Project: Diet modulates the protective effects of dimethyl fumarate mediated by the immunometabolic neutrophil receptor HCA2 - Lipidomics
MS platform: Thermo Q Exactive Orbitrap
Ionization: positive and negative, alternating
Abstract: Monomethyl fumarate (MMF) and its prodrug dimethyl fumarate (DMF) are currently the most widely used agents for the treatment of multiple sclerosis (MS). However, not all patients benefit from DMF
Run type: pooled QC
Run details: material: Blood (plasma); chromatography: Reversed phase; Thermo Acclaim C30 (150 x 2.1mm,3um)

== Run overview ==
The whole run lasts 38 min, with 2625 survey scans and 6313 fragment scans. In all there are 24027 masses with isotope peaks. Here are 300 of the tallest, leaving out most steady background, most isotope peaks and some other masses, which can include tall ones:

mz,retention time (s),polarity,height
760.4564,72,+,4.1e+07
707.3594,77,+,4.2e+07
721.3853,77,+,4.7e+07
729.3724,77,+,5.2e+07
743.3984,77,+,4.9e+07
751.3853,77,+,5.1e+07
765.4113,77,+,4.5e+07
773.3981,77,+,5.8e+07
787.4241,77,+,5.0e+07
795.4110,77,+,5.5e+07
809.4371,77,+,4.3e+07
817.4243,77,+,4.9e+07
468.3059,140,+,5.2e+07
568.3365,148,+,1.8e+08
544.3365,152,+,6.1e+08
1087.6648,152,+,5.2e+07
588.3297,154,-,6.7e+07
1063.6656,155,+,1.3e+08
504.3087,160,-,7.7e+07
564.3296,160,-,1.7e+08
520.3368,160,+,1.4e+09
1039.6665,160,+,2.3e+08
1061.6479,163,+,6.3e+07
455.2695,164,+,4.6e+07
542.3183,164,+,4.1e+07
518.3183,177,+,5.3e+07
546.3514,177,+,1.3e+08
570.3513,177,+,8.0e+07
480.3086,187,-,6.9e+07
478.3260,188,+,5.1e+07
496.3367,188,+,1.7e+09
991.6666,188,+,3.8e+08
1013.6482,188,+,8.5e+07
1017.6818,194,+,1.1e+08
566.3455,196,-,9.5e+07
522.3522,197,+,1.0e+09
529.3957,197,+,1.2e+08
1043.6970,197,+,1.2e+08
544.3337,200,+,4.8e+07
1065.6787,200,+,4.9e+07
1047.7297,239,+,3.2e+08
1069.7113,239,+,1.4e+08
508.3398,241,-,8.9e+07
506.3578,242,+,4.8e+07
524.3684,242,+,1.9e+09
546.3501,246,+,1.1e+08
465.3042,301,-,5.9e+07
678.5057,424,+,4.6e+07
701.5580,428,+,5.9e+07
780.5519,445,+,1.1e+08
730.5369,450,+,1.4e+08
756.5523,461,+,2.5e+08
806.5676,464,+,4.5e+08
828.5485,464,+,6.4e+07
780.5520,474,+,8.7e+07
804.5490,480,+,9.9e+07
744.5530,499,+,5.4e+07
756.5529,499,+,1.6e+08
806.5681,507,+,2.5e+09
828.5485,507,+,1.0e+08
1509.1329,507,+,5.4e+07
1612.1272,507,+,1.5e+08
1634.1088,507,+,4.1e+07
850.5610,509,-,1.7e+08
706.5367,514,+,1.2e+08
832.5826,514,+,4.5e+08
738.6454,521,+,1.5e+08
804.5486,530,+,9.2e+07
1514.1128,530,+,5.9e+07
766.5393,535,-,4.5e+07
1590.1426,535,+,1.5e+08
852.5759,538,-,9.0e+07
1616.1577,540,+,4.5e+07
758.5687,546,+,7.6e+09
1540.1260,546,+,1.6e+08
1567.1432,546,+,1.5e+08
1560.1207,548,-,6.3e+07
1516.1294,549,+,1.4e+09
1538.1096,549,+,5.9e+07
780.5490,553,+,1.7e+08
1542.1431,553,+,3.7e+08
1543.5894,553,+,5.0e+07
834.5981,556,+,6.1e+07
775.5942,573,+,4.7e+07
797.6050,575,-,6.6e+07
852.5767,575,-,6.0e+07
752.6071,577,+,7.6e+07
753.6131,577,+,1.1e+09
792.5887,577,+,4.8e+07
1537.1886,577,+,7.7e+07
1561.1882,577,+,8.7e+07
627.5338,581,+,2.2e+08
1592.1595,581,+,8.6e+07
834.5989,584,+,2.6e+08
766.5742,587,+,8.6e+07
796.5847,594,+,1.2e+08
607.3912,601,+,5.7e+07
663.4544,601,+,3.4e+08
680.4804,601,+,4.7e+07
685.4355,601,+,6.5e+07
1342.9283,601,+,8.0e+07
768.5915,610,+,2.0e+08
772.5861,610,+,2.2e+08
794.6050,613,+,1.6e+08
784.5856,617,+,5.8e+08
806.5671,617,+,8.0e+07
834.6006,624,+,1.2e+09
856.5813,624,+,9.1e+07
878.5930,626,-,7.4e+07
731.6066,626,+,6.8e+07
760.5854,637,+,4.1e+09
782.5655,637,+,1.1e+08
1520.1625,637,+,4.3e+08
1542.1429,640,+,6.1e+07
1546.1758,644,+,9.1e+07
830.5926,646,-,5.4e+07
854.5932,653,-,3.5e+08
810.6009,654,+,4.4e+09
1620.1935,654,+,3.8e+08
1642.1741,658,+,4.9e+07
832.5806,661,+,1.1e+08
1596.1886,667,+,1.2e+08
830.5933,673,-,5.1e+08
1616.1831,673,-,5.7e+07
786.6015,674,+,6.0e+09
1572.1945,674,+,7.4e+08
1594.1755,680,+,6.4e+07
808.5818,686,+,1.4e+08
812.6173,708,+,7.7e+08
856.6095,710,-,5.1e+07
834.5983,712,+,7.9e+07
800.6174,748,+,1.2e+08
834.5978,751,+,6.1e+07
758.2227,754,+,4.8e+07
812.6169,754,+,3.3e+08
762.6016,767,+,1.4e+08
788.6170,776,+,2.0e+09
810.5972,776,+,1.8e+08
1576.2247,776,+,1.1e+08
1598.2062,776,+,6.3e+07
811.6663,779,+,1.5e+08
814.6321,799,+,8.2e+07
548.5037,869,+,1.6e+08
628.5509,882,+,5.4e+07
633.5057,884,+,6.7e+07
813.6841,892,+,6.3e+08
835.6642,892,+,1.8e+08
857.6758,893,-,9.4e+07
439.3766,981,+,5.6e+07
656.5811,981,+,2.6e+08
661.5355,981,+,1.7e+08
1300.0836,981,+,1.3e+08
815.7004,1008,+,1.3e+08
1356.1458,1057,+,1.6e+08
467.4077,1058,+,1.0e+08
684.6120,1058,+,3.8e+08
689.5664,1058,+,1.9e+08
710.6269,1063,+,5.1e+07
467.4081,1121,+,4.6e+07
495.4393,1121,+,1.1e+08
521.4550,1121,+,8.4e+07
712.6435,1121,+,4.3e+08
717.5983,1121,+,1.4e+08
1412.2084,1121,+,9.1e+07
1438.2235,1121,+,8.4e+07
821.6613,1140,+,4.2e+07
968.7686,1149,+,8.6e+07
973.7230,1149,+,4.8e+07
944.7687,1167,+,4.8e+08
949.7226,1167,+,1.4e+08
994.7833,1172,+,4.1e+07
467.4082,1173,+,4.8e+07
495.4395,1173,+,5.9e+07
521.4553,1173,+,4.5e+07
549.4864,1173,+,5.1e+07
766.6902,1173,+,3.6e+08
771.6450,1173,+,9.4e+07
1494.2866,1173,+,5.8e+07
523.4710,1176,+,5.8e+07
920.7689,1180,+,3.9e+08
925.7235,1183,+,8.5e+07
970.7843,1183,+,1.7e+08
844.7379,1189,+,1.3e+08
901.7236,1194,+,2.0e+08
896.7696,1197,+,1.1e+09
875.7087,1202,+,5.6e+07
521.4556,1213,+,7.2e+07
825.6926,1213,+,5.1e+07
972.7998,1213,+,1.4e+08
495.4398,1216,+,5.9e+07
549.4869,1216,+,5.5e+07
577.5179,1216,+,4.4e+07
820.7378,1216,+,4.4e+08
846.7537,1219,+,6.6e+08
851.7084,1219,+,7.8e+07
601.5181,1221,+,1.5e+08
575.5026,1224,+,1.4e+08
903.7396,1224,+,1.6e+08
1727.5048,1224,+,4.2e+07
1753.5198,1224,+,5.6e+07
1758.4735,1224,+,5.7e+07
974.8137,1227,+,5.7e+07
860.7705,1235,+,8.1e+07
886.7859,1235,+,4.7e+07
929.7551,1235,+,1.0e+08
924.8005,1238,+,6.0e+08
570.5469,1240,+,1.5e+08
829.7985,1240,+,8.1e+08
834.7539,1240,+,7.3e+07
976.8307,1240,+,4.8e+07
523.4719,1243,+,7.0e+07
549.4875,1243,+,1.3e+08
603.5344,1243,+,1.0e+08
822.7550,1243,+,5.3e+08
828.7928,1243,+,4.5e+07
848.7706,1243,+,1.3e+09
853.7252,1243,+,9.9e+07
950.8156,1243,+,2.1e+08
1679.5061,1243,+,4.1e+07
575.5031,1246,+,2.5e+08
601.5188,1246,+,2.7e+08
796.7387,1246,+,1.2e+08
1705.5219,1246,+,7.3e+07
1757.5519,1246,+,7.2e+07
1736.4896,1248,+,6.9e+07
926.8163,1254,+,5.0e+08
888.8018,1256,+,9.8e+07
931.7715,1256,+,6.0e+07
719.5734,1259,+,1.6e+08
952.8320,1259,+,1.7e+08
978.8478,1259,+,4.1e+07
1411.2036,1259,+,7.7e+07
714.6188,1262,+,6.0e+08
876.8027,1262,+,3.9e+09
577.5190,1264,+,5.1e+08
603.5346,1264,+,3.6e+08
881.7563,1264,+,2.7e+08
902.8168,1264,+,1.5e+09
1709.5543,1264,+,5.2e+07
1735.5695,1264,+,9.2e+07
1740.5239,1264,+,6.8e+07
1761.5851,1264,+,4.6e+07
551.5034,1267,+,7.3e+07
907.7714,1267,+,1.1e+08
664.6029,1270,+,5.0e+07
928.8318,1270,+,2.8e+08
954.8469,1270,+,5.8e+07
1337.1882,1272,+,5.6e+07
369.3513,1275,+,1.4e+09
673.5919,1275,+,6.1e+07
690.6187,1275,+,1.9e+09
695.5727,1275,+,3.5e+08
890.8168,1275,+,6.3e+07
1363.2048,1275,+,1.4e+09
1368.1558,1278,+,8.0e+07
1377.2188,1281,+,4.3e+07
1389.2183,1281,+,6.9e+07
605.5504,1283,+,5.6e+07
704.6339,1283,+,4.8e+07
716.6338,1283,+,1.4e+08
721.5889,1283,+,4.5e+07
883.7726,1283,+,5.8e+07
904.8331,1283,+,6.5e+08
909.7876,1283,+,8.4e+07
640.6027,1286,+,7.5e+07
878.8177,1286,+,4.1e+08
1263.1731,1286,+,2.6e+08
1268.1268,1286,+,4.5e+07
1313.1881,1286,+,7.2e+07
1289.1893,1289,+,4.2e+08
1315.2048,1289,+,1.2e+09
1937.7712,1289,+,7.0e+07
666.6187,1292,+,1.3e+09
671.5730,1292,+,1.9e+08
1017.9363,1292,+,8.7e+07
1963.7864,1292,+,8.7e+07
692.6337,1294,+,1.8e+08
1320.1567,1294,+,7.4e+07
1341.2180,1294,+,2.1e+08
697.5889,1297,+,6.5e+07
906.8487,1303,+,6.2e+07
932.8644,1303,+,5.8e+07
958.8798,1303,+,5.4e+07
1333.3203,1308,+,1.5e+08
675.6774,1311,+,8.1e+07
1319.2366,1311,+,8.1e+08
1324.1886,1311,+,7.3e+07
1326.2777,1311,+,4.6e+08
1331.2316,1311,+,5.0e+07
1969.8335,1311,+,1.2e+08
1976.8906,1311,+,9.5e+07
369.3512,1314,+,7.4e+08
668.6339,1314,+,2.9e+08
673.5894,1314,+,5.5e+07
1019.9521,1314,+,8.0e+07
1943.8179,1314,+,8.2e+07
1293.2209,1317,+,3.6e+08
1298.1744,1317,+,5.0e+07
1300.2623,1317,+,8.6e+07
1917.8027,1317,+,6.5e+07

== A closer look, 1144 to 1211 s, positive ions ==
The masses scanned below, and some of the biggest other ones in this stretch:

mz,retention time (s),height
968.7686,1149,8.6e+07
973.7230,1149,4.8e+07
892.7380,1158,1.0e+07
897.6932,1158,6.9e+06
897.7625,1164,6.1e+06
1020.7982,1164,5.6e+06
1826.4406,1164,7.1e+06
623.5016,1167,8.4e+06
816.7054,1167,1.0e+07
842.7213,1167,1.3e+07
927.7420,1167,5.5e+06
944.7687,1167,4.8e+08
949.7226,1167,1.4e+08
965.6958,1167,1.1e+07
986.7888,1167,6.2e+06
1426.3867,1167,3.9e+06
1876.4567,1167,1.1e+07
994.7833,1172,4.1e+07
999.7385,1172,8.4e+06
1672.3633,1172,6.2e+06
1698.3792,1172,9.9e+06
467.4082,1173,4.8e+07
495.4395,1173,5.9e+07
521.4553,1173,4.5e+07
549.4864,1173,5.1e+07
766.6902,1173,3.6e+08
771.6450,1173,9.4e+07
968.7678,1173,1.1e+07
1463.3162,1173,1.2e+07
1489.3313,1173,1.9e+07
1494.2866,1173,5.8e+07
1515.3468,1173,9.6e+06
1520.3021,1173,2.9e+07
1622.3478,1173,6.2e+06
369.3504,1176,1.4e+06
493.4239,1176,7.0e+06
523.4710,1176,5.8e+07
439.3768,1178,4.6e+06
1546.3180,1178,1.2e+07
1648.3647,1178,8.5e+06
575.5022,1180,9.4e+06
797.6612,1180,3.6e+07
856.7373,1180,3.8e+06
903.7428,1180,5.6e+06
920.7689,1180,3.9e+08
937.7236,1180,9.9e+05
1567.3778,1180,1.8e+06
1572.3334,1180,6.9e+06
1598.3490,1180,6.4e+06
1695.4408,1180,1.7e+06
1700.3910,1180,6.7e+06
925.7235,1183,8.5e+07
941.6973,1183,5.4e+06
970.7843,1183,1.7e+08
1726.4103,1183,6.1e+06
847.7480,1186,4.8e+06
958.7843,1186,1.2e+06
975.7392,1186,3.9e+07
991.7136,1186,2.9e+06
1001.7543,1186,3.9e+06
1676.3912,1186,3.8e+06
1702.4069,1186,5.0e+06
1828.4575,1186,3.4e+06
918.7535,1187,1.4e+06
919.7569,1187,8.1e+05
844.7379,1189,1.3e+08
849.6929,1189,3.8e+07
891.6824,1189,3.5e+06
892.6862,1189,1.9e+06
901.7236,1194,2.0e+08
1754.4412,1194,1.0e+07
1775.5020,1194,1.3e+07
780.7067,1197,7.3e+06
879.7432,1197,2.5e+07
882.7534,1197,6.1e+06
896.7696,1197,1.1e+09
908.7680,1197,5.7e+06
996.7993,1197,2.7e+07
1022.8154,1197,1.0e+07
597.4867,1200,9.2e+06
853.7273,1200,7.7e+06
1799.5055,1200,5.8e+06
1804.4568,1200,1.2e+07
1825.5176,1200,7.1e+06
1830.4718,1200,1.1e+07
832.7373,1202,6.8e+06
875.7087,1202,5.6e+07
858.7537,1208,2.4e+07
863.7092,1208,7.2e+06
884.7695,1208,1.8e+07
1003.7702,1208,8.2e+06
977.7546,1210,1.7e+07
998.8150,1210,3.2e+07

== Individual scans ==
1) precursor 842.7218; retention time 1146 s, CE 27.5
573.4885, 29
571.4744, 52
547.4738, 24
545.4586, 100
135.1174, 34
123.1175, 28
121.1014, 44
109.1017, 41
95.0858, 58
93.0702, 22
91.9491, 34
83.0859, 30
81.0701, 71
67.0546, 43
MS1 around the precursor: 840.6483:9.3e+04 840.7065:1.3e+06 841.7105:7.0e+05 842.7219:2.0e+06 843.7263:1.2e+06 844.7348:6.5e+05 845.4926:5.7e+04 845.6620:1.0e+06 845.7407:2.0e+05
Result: [M+NH4]+ of TG 50:5, C53H92O6 (rule-based lipid annotation). Only the total of carbons and double bonds is known.
Peak assignments: 67.0546 = C5H7+; 81.0701 = C6H9+; 83.0859 = C6H11+; 93.0702 = C7H9+; 95.0858 = C7H11+; 109.1017 = C8H13+; 121.1014 = C9H13+; 123.1175 = C9H15+; 135.1174 = C10H15+; 545.4586 = C35H61O4+; 547.4738 = C35H63O4+; 571.4744 = C37H63O4+; 573.4885 = C37H65O4+

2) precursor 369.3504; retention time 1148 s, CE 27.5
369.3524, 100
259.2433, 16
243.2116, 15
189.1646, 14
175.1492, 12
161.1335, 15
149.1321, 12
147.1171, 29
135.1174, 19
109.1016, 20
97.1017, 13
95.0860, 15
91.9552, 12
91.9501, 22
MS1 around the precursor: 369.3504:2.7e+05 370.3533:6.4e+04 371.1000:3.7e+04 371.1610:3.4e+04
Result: Composition C27H45+; not identified further. (p = 0.95).
Peak assignments: 95.0860 = C7H11+; 97.1017 = C7H13+; 109.1016 = C8H13+; 135.1174 = C10H15+; 147.1171 = C11H15+; 149.1321 = C11H17+; 161.1335 = C12H17+; 175.1492 = C13H19+; 189.1646 = C14H21+; 243.2116 = C18H27+; 259.2433 = C19H31+; 369.3524 = C27H45+ (precursor)

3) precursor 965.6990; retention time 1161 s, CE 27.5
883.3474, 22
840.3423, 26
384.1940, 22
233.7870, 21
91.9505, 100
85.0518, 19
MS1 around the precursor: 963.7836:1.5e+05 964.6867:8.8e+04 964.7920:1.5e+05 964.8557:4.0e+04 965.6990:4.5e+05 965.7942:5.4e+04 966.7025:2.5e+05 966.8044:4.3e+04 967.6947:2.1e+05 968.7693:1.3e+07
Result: Composition C61H98KO6+; not identified further. This ion alone may not settle the call. Some main peaks are unassigned, so the spectrum may be mixed.

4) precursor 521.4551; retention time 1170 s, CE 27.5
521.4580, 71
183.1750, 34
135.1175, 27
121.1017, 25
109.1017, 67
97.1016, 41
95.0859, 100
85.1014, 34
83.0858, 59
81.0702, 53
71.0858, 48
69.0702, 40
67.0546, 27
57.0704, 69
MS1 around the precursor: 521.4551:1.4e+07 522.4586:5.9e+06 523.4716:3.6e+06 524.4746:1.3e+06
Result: C33H61O4+; most likely C33H62O5 as [M+H-H2O]+. No structure assigned. (p = 0.91). Class: Glycerolipids.
Peak assignments: 57.0704 = C4H9+; 67.0546 = C5H7+; 69.0702 = C5H9+; 71.0858 = C5H11+; 81.0702 = C6H9+; 83.0858 = C6H11+; 85.1014 = C6H13+; 95.0859 = C7H11+; 97.1016 = C7H13+; 109.1017 = C8H13+; 121.1017 = C9H13+; 135.1175 = C10H15+; 183.1750 = C12H23O+; 521.4580 = C33H61O4+ (precursor)

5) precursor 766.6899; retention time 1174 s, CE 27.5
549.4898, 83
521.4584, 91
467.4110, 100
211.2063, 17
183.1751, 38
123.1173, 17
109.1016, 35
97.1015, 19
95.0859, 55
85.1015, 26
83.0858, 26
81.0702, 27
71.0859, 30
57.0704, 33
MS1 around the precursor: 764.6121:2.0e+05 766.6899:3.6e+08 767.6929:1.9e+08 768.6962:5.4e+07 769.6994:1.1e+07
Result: triacylglycerol; TG 44:1; C47H88O6; [M+NH4]+. Only the total of carbons and double bonds is known.
Peak assignments: 57.0704 = C4H9+; 71.0859 = C5H11+; 81.0702 = C6H9+; 83.0858 = C6H11+; 85.1015 = C6H13+; 95.0859 = C7H11+; 97.1015 = C7H13+; 109.1016 = C8H13+; 123.1173 = C9H15+; 183.1751 = C12H23O+; 211.2063 = C14H27O+; 467.4110 = C29H55O4+; 521.4584 = C33H61O4+; 549.4898 = C35H65O4+

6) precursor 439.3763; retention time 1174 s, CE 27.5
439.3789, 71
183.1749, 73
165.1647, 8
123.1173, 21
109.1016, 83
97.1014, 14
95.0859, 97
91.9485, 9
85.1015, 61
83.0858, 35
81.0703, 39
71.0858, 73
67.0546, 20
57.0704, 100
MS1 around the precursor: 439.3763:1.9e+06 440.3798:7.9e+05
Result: C27H51O4+; most likely C27H52O5 as [M+H-H2O]+. No structure assigned. (p = 0.93).
Peak assignments: 57.0704 = C4H9+; 67.0546 = C5H7+; 71.0858 = C5H11+; 81.0703 = C6H9+; 83.0858 = C6H11+; 85.1015 = C6H13+; 95.0859 = C7H11+; 97.1014 = C7H13+; 109.1016 = C8H13+; 123.1173 = C9H15+; 165.1647 = C12H21+; 183.1749 = C12H23O+; 439.3789 = C27H51O4+ (precursor)

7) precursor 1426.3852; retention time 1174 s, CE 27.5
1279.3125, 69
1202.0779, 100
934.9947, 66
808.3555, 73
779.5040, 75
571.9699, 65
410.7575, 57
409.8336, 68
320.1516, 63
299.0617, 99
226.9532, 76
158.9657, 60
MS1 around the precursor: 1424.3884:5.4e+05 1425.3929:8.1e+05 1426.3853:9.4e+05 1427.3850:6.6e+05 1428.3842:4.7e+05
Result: Reads as siloxane background ion. A better scan would help confirm this. (p = 0.93)

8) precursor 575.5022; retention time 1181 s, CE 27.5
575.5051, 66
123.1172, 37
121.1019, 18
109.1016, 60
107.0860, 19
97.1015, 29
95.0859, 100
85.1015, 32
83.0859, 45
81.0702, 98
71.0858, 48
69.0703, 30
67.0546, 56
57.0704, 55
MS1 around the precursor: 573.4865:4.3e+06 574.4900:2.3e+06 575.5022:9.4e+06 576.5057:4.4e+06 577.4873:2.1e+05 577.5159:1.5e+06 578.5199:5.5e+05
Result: Composition C37H67O4+; not identified further. (p = 1.00). Class: Glycerolipids.
Peak assignments: 57.0704 = C4H9+; 67.0546 = C5H7+; 69.0703 = C5H9+; 71.0858 = C5H11+; 81.0702 = C6H9+; 83.0859 = C6H11+; 85.1015 = C6H13+; 95.0859 = C7H11+; 97.1015 = C7H13+; 107.0860 = C8H11+; 109.1016 = C8H13+; 121.1019 = C9H13+; 123.1172 = C9H15+; 575.5051 = C37H67O4+ (precursor)

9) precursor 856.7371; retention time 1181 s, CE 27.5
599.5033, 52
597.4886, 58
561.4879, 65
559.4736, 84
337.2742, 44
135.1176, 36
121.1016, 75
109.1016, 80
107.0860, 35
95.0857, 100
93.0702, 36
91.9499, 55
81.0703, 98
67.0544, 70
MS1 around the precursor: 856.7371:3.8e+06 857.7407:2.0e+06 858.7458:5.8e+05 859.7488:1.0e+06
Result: Lipid: TG 51:5 (C54H94O6, [M+NH4]+). Sum composition; the individual chains are not resolved.
Peak assignments: 67.0544 = C5H7+; 81.0703 = C6H9+; 93.0702 = C7H9+; 95.0857 = C7H11+; 107.0860 = C8H11+; 109.1016 = C8H13+; 121.1016 = C9H13+; 135.1176 = C10H15+; 337.2742 = C21H37O3+; 559.4736 = C36H63O4+; 561.4879 = C36H65O4+; 597.4886 = C39H65O4+; 599.5033 = C39H67O4+

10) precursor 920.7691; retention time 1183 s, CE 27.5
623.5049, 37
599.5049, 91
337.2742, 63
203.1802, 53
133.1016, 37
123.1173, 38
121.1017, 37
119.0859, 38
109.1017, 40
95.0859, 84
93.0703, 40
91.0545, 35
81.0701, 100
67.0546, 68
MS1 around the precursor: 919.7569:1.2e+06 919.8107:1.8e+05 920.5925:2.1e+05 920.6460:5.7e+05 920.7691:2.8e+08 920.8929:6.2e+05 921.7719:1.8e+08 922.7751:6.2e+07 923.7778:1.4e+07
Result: Level 3: TG 56:8 | C59H98O6 | [M+NH4]+. Sum composition; the individual chains are not resolved.
Peak assignments: 67.0546 = C5H7+; 81.0701 = C6H9+; 91.0545 = C7H7+; 93.0703 = C7H9+; 95.0859 = C7H11+; 109.1017 = C8H13+; 119.0859 = C9H11+; 121.1017 = C9H13+; 123.1173 = C9H15+; 133.1016 = C10H13+; 203.1802 = C15H23+; 337.2742 = C21H37O3+; 599.5049 = C39H67O4+; 623.5049 = C41H67O4+

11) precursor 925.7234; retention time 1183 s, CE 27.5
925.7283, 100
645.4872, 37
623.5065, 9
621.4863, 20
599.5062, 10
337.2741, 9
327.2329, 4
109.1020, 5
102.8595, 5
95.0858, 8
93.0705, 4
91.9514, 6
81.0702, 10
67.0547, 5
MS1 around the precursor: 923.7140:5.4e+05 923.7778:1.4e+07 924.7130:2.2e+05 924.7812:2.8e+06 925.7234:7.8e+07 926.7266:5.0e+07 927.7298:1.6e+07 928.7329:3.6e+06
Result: Comes out with scan 10, and the two masses fit one molecule, C59H98O6, as [M+NH4]+ there and [M+Na]+ here. The ion is then C59H98NaO6+.
Peak assignments: 67.0547 = C5H7+; 81.0702 = C6H9+; 93.0705 = C7H9+; 95.0858 = C7H11+; 109.1020 = C8H13+; 925.7283 = C59H98NaO6+ (precursor)

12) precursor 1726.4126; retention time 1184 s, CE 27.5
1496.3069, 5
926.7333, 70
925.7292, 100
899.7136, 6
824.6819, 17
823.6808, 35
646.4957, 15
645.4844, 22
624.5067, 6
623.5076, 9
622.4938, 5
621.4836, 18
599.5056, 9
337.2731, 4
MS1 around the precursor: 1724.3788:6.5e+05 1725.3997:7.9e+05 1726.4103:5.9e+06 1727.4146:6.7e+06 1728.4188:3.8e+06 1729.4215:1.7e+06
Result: Ion formula probably C112H189O12+. This ion alone may not settle the call. Some main peaks are unassigned, so the spectrum may be mixed.

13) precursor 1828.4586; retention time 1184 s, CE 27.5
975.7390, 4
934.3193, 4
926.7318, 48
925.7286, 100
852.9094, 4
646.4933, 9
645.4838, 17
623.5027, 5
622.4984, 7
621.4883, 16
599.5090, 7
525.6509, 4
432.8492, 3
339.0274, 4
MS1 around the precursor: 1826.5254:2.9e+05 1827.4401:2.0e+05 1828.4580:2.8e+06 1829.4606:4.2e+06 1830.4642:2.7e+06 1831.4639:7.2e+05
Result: Composition C118H196NaO12+; not identified further. This ion alone may not settle the call. Some main peaks are unassigned, so the spectrum may be mixed.

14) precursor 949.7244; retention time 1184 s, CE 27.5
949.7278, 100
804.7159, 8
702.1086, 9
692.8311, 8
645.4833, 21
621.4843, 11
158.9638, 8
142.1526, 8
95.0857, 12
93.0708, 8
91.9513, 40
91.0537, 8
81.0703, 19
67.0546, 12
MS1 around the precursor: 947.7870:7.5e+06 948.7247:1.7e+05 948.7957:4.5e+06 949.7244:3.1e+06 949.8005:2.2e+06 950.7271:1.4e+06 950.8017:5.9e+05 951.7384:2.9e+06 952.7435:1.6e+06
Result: This mass peaks at the same time as that of scan 3, and together they fit one molecule, C61H98O6, as [M+K]+ there and [M+Na]+ here. The ion is then C61H98NaO6+.
Peak assignments: 67.0546 = C5H7+; 81.0703 = C6H9+; 91.0537 = C7H7+; 93.0708 = C7H9+; 95.0857 = C7H11+; 621.4843 = C39H66NaO4+; 645.4833 = C41H66NaO4+; 949.7278 = C61H98NaO6+ (precursor)

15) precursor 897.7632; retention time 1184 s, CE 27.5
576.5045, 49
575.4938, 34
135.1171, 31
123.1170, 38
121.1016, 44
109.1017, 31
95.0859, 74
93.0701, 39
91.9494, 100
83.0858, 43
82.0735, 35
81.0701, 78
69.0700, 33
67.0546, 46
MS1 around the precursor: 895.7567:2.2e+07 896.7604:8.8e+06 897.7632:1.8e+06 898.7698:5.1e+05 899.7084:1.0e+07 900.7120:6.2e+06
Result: Ion formula probably C56H101N2O6+. This ion alone may not settle the call. (p = 0.78).
Peak assignments: 67.0546 = C5H7+; 69.0700 = C5H9+; 81.0701 = C6H9+; 83.0858 = C6H11+; 93.0701 = C7H9+; 95.0859 = C7H11+; 109.1017 = C8H13+; 121.1016 = C9H13+; 123.1170 = C9H15+; 135.1171 = C10H15+

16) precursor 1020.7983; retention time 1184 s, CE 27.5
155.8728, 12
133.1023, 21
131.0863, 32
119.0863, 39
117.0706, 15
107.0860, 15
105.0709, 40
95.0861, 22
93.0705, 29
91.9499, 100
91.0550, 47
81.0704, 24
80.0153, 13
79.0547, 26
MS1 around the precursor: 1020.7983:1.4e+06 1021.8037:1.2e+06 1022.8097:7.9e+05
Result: Composition C67H106NO6+; not identified further. (p = 0.94). Class: Glycerolipids. A better scan would help confirm this.
Peak assignments: 79.0547 = C6H7+; 81.0704 = C6H9+; 91.0550 = C7H7+; 93.0705 = C7H9+; 95.0861 = C7H11+; 105.0709 = C8H9+; 107.0860 = C8H11+; 117.0706 = C9H9+; 119.0863 = C9H11+; 131.0863 = C10H11+; 133.1023 = C10H13+

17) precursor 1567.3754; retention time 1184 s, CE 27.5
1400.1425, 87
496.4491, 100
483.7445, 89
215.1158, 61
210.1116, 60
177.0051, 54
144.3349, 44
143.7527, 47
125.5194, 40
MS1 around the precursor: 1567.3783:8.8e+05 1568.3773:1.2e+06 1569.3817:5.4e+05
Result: Ion formula probably C98H184NO12+. This ion alone may not settle the call. Some main peaks are unassigned, so the spectrum may be mixed.

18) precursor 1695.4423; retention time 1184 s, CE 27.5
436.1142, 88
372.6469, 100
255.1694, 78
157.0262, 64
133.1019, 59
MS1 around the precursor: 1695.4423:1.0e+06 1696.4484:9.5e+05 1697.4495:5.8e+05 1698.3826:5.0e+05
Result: Ion formula probably C108H192NO12+. This ion alone may not settle the call. Some main peaks are unassigned, so the spectrum may be mixed.

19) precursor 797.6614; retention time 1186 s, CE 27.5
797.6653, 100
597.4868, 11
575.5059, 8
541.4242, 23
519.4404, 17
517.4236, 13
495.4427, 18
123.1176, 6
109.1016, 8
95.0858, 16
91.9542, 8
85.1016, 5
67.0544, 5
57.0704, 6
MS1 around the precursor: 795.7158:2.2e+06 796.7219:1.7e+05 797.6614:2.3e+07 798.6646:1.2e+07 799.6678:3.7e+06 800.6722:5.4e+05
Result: C49H90NaO6+; most likely C49H90O6 as [M+Na]+. No structure assigned. (p = 0.87). Class: Glycerolipids.
Peak assignments: 57.0704 = C4H9+; 67.0544 = C5H7+; 85.1016 = C6H13+; 95.0858 = C7H11+; 109.1016 = C8H13+; 123.1176 = C9H15+; 541.4242 = C33H58NaO4+; 597.4868 = C37H66NaO4+; 797.6653 = C49H90NaO6+ (precursor)

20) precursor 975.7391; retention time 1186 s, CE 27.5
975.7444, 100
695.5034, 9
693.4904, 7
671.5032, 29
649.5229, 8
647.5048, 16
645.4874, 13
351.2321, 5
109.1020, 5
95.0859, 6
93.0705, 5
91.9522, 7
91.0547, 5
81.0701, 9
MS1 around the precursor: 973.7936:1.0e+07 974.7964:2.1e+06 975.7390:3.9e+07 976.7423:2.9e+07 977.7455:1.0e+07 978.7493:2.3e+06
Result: Ion formula probably C63H100NaO6+.
Peak assignments: 81.0701 = C6H9+; 91.0547 = C7H7+; 93.0705 = C7H9+; 95.0859 = C7H11+; 109.1020 = C8H13+; 975.7444 = C63H100NaO6+ (precursor)

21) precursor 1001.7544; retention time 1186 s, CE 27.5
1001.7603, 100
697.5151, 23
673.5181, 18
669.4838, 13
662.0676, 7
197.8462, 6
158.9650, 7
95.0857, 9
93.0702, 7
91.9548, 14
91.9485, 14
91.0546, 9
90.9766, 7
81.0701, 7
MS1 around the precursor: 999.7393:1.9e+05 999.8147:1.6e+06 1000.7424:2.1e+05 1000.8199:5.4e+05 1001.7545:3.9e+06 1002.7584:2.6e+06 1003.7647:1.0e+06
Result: Ion formula probably C65H102NaO6+.
Peak assignments: 81.0701 = C6H9+; 91.0546 = C7H7+; 93.0702 = C7H9+; 95.0857 = C7H11+; 669.4838 = C43H66NaO4+; 697.5151 = C45H70NaO4+; 1001.7603 = C65H102NaO6+ (precursor)

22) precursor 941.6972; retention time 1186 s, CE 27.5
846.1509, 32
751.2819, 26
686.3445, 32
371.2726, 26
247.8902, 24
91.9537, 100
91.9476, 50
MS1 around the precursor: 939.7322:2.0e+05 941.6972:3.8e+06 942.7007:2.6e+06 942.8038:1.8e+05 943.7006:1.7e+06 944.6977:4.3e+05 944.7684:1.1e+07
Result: Appears at about the same time as scan 10, and together they fit one molecule, C59H98O6, as [M+NH4]+ there and [M+K]+ here. That would make the ion C59H98KO6+.

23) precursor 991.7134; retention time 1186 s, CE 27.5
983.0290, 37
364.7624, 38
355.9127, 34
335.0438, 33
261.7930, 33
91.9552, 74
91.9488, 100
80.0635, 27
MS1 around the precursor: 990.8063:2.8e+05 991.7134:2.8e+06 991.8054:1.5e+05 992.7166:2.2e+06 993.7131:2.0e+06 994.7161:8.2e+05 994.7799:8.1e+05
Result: Appears at about the same time as scan 20, and the two masses fit one molecule, C63H100O6, as [M+Na]+ there and [M+K]+ here. The ion is then C63H100KO6+.

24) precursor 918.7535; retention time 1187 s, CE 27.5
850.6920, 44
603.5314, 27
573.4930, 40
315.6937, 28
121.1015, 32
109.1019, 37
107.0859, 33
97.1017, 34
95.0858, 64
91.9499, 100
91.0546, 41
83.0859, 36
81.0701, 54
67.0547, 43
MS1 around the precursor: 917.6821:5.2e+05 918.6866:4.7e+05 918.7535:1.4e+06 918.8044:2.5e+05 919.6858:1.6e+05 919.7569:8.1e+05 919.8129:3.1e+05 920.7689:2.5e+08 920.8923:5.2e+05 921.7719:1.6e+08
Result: Composition C59H100NO6+; not identified further. (p = 0.98). Class: Glycerolipids.
Peak assignments: 67.0547 = C5H7+; 81.0701 = C6H9+; 83.0859 = C6H11+; 91.0546 = C7H7+; 95.0858 = C7H11+; 97.1017 = C7H13+; 107.0859 = C8H11+; 109.1019 = C8H13+; 121.1015 = C9H13+; 850.6920 = C54H92NO6+ loss of C5H8

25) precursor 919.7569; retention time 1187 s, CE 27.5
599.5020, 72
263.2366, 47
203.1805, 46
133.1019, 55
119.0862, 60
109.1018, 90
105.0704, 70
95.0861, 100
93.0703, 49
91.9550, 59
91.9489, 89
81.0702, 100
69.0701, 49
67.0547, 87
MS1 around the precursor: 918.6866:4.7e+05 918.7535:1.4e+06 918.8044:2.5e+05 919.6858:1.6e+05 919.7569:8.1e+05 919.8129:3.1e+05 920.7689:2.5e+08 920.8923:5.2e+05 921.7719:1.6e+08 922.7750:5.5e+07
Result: Ion formula probably C59H100NO6+.

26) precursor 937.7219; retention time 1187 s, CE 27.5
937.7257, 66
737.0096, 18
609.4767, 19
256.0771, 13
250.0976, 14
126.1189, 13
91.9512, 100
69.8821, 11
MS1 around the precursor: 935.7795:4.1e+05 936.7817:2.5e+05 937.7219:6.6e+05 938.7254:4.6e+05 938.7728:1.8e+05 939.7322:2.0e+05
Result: Ion formula probably C60H98NaO6+. This ion alone may not settle the call. Some main peaks are unassigned, so the spectrum may be mixed.

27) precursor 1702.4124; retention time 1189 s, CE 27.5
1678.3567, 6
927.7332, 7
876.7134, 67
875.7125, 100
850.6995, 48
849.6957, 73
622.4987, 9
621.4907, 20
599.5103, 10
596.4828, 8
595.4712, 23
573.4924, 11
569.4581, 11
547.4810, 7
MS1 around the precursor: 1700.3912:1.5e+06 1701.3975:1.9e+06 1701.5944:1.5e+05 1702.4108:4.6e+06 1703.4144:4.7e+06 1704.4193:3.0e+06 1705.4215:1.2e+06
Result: Ion formula probably C110H189O12+. This ion alone may not settle the call. Some main peaks are unassigned, so the spectrum may be mixed.

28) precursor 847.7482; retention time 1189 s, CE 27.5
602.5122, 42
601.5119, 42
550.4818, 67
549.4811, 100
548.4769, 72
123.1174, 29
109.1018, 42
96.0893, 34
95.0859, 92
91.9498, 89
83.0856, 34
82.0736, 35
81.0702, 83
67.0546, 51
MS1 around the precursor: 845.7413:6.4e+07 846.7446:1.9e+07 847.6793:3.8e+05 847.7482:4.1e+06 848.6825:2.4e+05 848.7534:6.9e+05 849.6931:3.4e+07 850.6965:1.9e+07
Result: Ion formula probably C52H99N2O6+. This ion alone may not settle the call. (p = 0.78).
Peak assignments: 67.0546 = C5H7+; 81.0702 = C6H9+; 83.0856 = C6H11+; 95.0859 = C7H11+; 109.1018 = C8H13+; 123.1174 = C9H15+; 549.4811 = C30H65N2O6+; 550.4818 = C34H64NO4+; 602.5122 = C38H68NO4+

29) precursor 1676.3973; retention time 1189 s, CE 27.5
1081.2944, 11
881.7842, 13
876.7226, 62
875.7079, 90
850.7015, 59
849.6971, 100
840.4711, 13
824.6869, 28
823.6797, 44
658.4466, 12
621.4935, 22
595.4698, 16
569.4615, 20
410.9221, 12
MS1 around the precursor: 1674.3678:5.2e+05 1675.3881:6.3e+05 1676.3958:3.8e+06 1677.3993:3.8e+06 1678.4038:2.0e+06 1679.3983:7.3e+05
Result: Composition C106H188NaO12+; not identified further. This ion alone may not settle the call. Some main peaks are unassigned, so the spectrum may be mixed.

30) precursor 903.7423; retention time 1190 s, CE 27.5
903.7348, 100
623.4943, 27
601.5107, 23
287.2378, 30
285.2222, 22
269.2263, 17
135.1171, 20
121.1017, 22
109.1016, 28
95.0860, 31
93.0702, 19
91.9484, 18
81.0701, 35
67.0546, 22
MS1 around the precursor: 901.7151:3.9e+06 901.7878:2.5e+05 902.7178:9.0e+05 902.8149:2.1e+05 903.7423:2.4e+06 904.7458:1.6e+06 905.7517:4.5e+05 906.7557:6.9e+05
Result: Elutes with scan 10, and the two masses fit one molecule, C59H98O6, as [M+NH4]+ there and [M+H]+ here. From this scan alone: Low-mass fragments fit 135.1171 C10H15+, 121.1017 C9H13+, 109.1016 C8H13+, 95.0860 C7H11+, 93.0702 C7H9+, 81.0701 C6H9+, 67.0546 C5H7+.

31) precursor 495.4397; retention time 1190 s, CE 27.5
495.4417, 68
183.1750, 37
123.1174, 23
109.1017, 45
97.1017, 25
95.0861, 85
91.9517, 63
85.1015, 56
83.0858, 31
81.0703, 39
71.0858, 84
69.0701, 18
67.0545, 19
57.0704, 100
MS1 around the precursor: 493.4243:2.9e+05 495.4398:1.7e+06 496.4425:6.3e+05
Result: Ion formula probably C31H59O4+.
Peak assignments: 57.0704 = C4H9+; 67.0545 = C5H7+; 69.0701 = C5H9+; 71.0858 = C5H11+; 81.0703 = C6H9+; 83.0858 = C6H11+; 85.1015 = C6H13+; 95.0861 = C7H11+; 97.1017 = C7H13+; 109.1017 = C8H13+; 123.1174 = C9H15+; 183.1750 = C12H23O+; 495.4417 = C31H59O4+ (precursor)

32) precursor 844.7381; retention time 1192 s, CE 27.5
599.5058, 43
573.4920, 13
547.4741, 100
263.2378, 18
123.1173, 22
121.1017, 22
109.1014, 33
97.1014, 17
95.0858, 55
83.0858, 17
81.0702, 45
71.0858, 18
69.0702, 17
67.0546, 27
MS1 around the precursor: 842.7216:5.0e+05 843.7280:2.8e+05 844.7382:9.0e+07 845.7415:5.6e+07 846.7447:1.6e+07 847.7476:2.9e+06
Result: triacylglycerol; TG 50:4; C53H94O6; [M+NH4]+. Only the total of carbons and double bonds is known.
Peak assignments: 67.0546 = C5H7+; 69.0702 = C5H9+; 71.0858 = C5H11+; 81.0702 = C6H9+; 83.0858 = C6H11+; 95.0858 = C7H11+; 97.1014 = C7H13+; 109.1014 = C8H13+; 121.1017 = C9H13+; 123.1173 = C9H15+; 263.2378 = C18H31O+; 547.4741 = C35H63O4+; 573.4920 = C37H65O4+; 599.5058 = C39H67O4+

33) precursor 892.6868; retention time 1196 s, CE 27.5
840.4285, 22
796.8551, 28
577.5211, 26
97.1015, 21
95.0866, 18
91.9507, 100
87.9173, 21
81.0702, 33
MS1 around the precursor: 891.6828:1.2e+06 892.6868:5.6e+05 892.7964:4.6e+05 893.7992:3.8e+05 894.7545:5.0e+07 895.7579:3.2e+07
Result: Low-mass fragments fit 97.1015 C7H13+, 95.0866 C7H11+, 81.0702 C6H9+.

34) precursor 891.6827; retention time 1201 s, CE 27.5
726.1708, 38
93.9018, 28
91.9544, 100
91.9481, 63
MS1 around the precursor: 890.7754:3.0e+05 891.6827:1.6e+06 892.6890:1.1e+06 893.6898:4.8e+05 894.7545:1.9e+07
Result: Ion formula probably C55H96KO6+. This ion alone may not settle the call. Some main peaks are unassigned, so the spectrum may be mixed.

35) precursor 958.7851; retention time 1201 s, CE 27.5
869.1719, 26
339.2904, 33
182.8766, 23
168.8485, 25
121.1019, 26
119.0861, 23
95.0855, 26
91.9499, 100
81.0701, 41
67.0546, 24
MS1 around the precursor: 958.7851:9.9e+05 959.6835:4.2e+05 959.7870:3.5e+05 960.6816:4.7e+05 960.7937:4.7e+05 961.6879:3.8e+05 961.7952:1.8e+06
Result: Ion formula probably C62H104NO6+. Some main peaks are unassigned, so the spectrum may be mixed.

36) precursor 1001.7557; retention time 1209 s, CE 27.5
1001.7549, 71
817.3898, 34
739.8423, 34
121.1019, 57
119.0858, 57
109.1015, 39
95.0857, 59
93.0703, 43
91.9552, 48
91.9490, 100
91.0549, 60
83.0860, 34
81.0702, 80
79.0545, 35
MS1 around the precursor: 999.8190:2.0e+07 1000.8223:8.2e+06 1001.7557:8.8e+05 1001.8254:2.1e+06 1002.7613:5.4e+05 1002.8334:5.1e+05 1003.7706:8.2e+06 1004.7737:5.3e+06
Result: Ion formula probably C65H102NaO6+. This ion alone may not settle the call. (p = 0.78) The spectrum may be mixed.
Peak assignments: 79.0545 = C6H7+; 81.0702 = C6H9+; 83.0860 = C6H11+; 91.0549 = C7H7+; 93.0703 = C7H9+; 95.0857 = C7H11+; 109.1015 = C8H13+; 119.0858 = C9H11+; 121.1019 = C9H13+; 1001.7549 = C65H102NaO6+ (precursor)

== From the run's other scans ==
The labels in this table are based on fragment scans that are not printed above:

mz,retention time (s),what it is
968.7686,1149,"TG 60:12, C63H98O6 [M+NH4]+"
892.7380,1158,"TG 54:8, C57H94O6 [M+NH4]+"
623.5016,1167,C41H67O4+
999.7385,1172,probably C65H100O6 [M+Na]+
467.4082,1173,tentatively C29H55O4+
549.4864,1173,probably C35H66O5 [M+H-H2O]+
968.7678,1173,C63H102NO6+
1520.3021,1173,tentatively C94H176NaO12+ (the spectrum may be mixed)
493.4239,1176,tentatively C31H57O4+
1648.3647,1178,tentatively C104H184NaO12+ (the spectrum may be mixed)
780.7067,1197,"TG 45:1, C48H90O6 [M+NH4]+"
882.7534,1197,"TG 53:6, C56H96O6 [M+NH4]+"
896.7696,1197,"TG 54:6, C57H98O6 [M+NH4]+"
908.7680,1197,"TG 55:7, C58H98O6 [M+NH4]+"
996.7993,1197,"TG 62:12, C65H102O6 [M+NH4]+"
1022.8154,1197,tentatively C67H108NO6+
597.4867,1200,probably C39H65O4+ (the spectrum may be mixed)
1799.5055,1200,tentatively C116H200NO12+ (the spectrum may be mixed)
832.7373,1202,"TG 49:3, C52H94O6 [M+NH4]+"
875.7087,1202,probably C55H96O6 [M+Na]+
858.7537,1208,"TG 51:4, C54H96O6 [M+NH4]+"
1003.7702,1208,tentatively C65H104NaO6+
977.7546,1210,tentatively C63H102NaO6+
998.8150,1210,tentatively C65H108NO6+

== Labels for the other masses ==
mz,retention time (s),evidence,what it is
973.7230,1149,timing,probably [M+Na]+ of the molecule that gives 968.7686 (TG 60:12)
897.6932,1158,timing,probably [M+Na]+ of the molecule that gives 892.7380 (TG 54:8)
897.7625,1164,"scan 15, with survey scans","probably an isotope peak of 894.7530, and not the ion that its scan alone suggests"
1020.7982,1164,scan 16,probably C67H106NO6+
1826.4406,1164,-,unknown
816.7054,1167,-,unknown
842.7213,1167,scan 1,"TG 50:5, C53H92O6 [M+NH4]+"
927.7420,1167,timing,probably [M+H]+ of the molecule that gives 949.7226 (C61H98O6)
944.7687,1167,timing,probably [M+NH4]+ of the molecule that gives 949.7226 (C61H98O6)
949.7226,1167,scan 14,"probably C61H98NaO6+, which with 927.7420, 944.7687, 965.6958 and 1876.4567 fits [M+Na]+ of C61H98O6"
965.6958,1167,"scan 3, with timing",probably [M+K]+ of the molecule that gives 949.7226 (C61H98O6)
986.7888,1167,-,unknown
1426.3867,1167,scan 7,probably a siloxane background ion
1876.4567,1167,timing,probably [2M+Na]+ of the molecule that gives 949.7226 (C61H98O6)
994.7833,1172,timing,probably [M+NH4]+ of the molecule that gives 999.7385 (C65H100O6)
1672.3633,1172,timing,probably [2M+Na]+ of the molecule that gives 842.7213 (TG 50:5)
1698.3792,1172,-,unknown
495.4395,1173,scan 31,tentatively C31H59O4+
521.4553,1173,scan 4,probably C33H62O5 [M+H-H2O]+
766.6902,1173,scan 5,"TG 44:1, C47H88O6 [M+NH4]+"
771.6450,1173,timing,probably [M+Na]+ of the molecule that gives 766.6902 (TG 44:1)
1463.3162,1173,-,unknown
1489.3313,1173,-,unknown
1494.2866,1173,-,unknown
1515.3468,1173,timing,probably [2M+NH4]+ of the molecule that gives 766.6902 (TG 44:1)
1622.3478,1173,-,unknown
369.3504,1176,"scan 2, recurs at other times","C27H45+ (perhaps background, or a peak's tail)"
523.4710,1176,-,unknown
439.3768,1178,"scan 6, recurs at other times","probably C27H52O5 [M+H-H2O]+ (perhaps background, or a peak's tail)"
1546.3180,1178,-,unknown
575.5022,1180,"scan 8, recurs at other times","C37H67O4+ (perhaps background, or a peak's tail)"
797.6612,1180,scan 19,probably C49H90O6 [M+Na]+
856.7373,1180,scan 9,"TG 51:5, C54H94O6 [M+NH4]+"
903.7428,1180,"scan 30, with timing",probably [M+H]+ of the molecule that gives 920.7689 (TG 56:8)
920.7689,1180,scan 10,"TG 56:8, C59H98O6 [M+NH4]+"
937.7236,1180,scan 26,tentatively C60H98NaO6+ (the spectrum may be mixed)
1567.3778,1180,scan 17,tentatively C98H184NO12+ (the spectrum may be mixed)
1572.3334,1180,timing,probably [2M+Na]+ of the molecule that gives 797.6612 (C49H90O6)
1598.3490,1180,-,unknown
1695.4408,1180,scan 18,tentatively C108H192NO12+ (the spectrum may be mixed)
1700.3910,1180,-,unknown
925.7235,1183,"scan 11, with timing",probably [M+Na]+ of the molecule that gives 920.7689 (TG 56:8)
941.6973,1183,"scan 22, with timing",probably [M+K]+ of the molecule that gives 920.7689 (TG 56:8)
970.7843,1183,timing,probably [M+NH4]+ of the molecule that gives 975.7392 (tentatively C63H100O6)
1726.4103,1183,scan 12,tentatively C112H189O12+ (the spectrum may be mixed)
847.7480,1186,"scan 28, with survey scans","probably an isotope peak of 844.7379, and not the ion that its scan alone suggests"
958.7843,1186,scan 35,tentatively C62H104NO6+ (the spectrum may be mixed)
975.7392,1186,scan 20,"tentatively C63H100NaO6+, which with 970.7843 and 991.7136 fits [M+Na]+ of C63H100O6"
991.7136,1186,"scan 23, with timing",probably [M+K]+ of the molecule that gives 975.7392 (tentatively C63H100O6)
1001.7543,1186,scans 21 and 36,tentatively C65H102NaO6+
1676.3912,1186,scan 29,probably C106H188NaO12+ (the spectrum may be mixed)
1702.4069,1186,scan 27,tentatively C110H189O12+ (the spectrum may be mixed)
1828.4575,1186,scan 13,probably C118H196NaO12+ (the spectrum may be mixed)
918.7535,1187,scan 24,C59H100NO6+
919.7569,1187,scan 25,perhaps an isotope peak of C59H100NO6+
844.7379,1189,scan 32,"TG 50:4, C53H94O6 [M+NH4]+"
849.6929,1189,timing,probably [M+Na]+ of the molecule that gives 844.7379 (TG 50:4)
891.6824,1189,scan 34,tentatively C55H96KO6+ (the spectrum may be mixed)
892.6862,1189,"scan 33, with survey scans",probably an isotope peak of 891.6824
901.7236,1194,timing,probably [M+Na]+ of the molecule that gives 896.7696 (TG 54:6)
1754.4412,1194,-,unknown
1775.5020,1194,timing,probably [2M+NH4]+ of the molecule that gives 896.7696 (TG 54:6)
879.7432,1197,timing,probably [M+H]+ of the molecule that gives 896.7696 (TG 54:6)
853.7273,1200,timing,probably [M+H]+ of the molecule that gives 875.7087 (C55H96O6)
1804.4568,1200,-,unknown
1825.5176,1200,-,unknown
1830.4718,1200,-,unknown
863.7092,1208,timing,probably [M+Na]+ of the molecule that gives 858.7537 (TG 51:4)
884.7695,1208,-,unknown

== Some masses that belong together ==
- At 1149 s, 2 masses probably come from one molecule, TG 60:12 (C63H98O6): 968.7686 [M+NH4]+ and 973.7230 [M+Na]+.
- At 1158 s, 2 masses probably come from one molecule, TG 54:8 (C57H94O6): 892.7380 [M+NH4]+ and 897.6932 [M+Na]+.
- At 1167 s, 2 masses probably come from one molecule, TG 50:5 (C53H92O6): 842.7213 [M+NH4]+ and 1672.3633 [2M+Na]+.
- At 1167 s, 5 masses probably come from one molecule, C61H98O6: 949.7226 [M+Na]+, 927.7420 [M+H]+, 944.7687 [M+NH4]+, 965.6958 [M+K]+ and 1876.4567 [2M+Na]+.
- At 1172 s, 2 masses probably come from one molecule, C65H100O6: 999.7385 [M+Na]+ and 994.7833 [M+NH4]+.
- At 1173 s, 3 masses probably come from one molecule, TG 44:1 (C47H88O6): 766.6902 [M+NH4]+, 771.6450 [M+Na]+ and 1515.3468 [2M+NH4]+.
- At 1180 s, 4 masses probably come from one molecule, TG 56:8 (C59H98O6): 920.7689 [M+NH4]+, 903.7428 [M+H]+, 925.7235 [M+Na]+ and 941.6973 [M+K]+.
- At 1180 s, 2 masses probably come from one molecule, C49H90O6: 797.6612 [M+Na]+ and 1572.3334 [2M+Na]+.
- At 1186 s, 3 masses probably come from one molecule, C63H100O6: 975.7392 [M+Na]+, 970.7843 [M+NH4]+ and 991.7136 [M+K]+.
- At 1189 s, 2 masses probably come from one molecule, TG 50:4 (C53H94O6): 844.7379 [M+NH4]+ and 849.6929 [M+Na]+.
- At 1197 s, 4 masses probably come from one molecule, TG 54:6 (C57H98O6): 896.7696 [M+NH4]+, 879.7432 [M+H]+, 901.7236 [M+Na]+ and 1775.5020 [2M+NH4]+.
- At 1202 s, 2 masses probably come from one molecule, C55H96O6: 875.7087 [M+Na]+ and 853.7273 [M+H]+.
- At 1208 s, 2 masses probably come from one molecule, TG 51:4 (C54H96O6): 858.7537 [M+NH4]+ and 863.7092 [M+Na]+.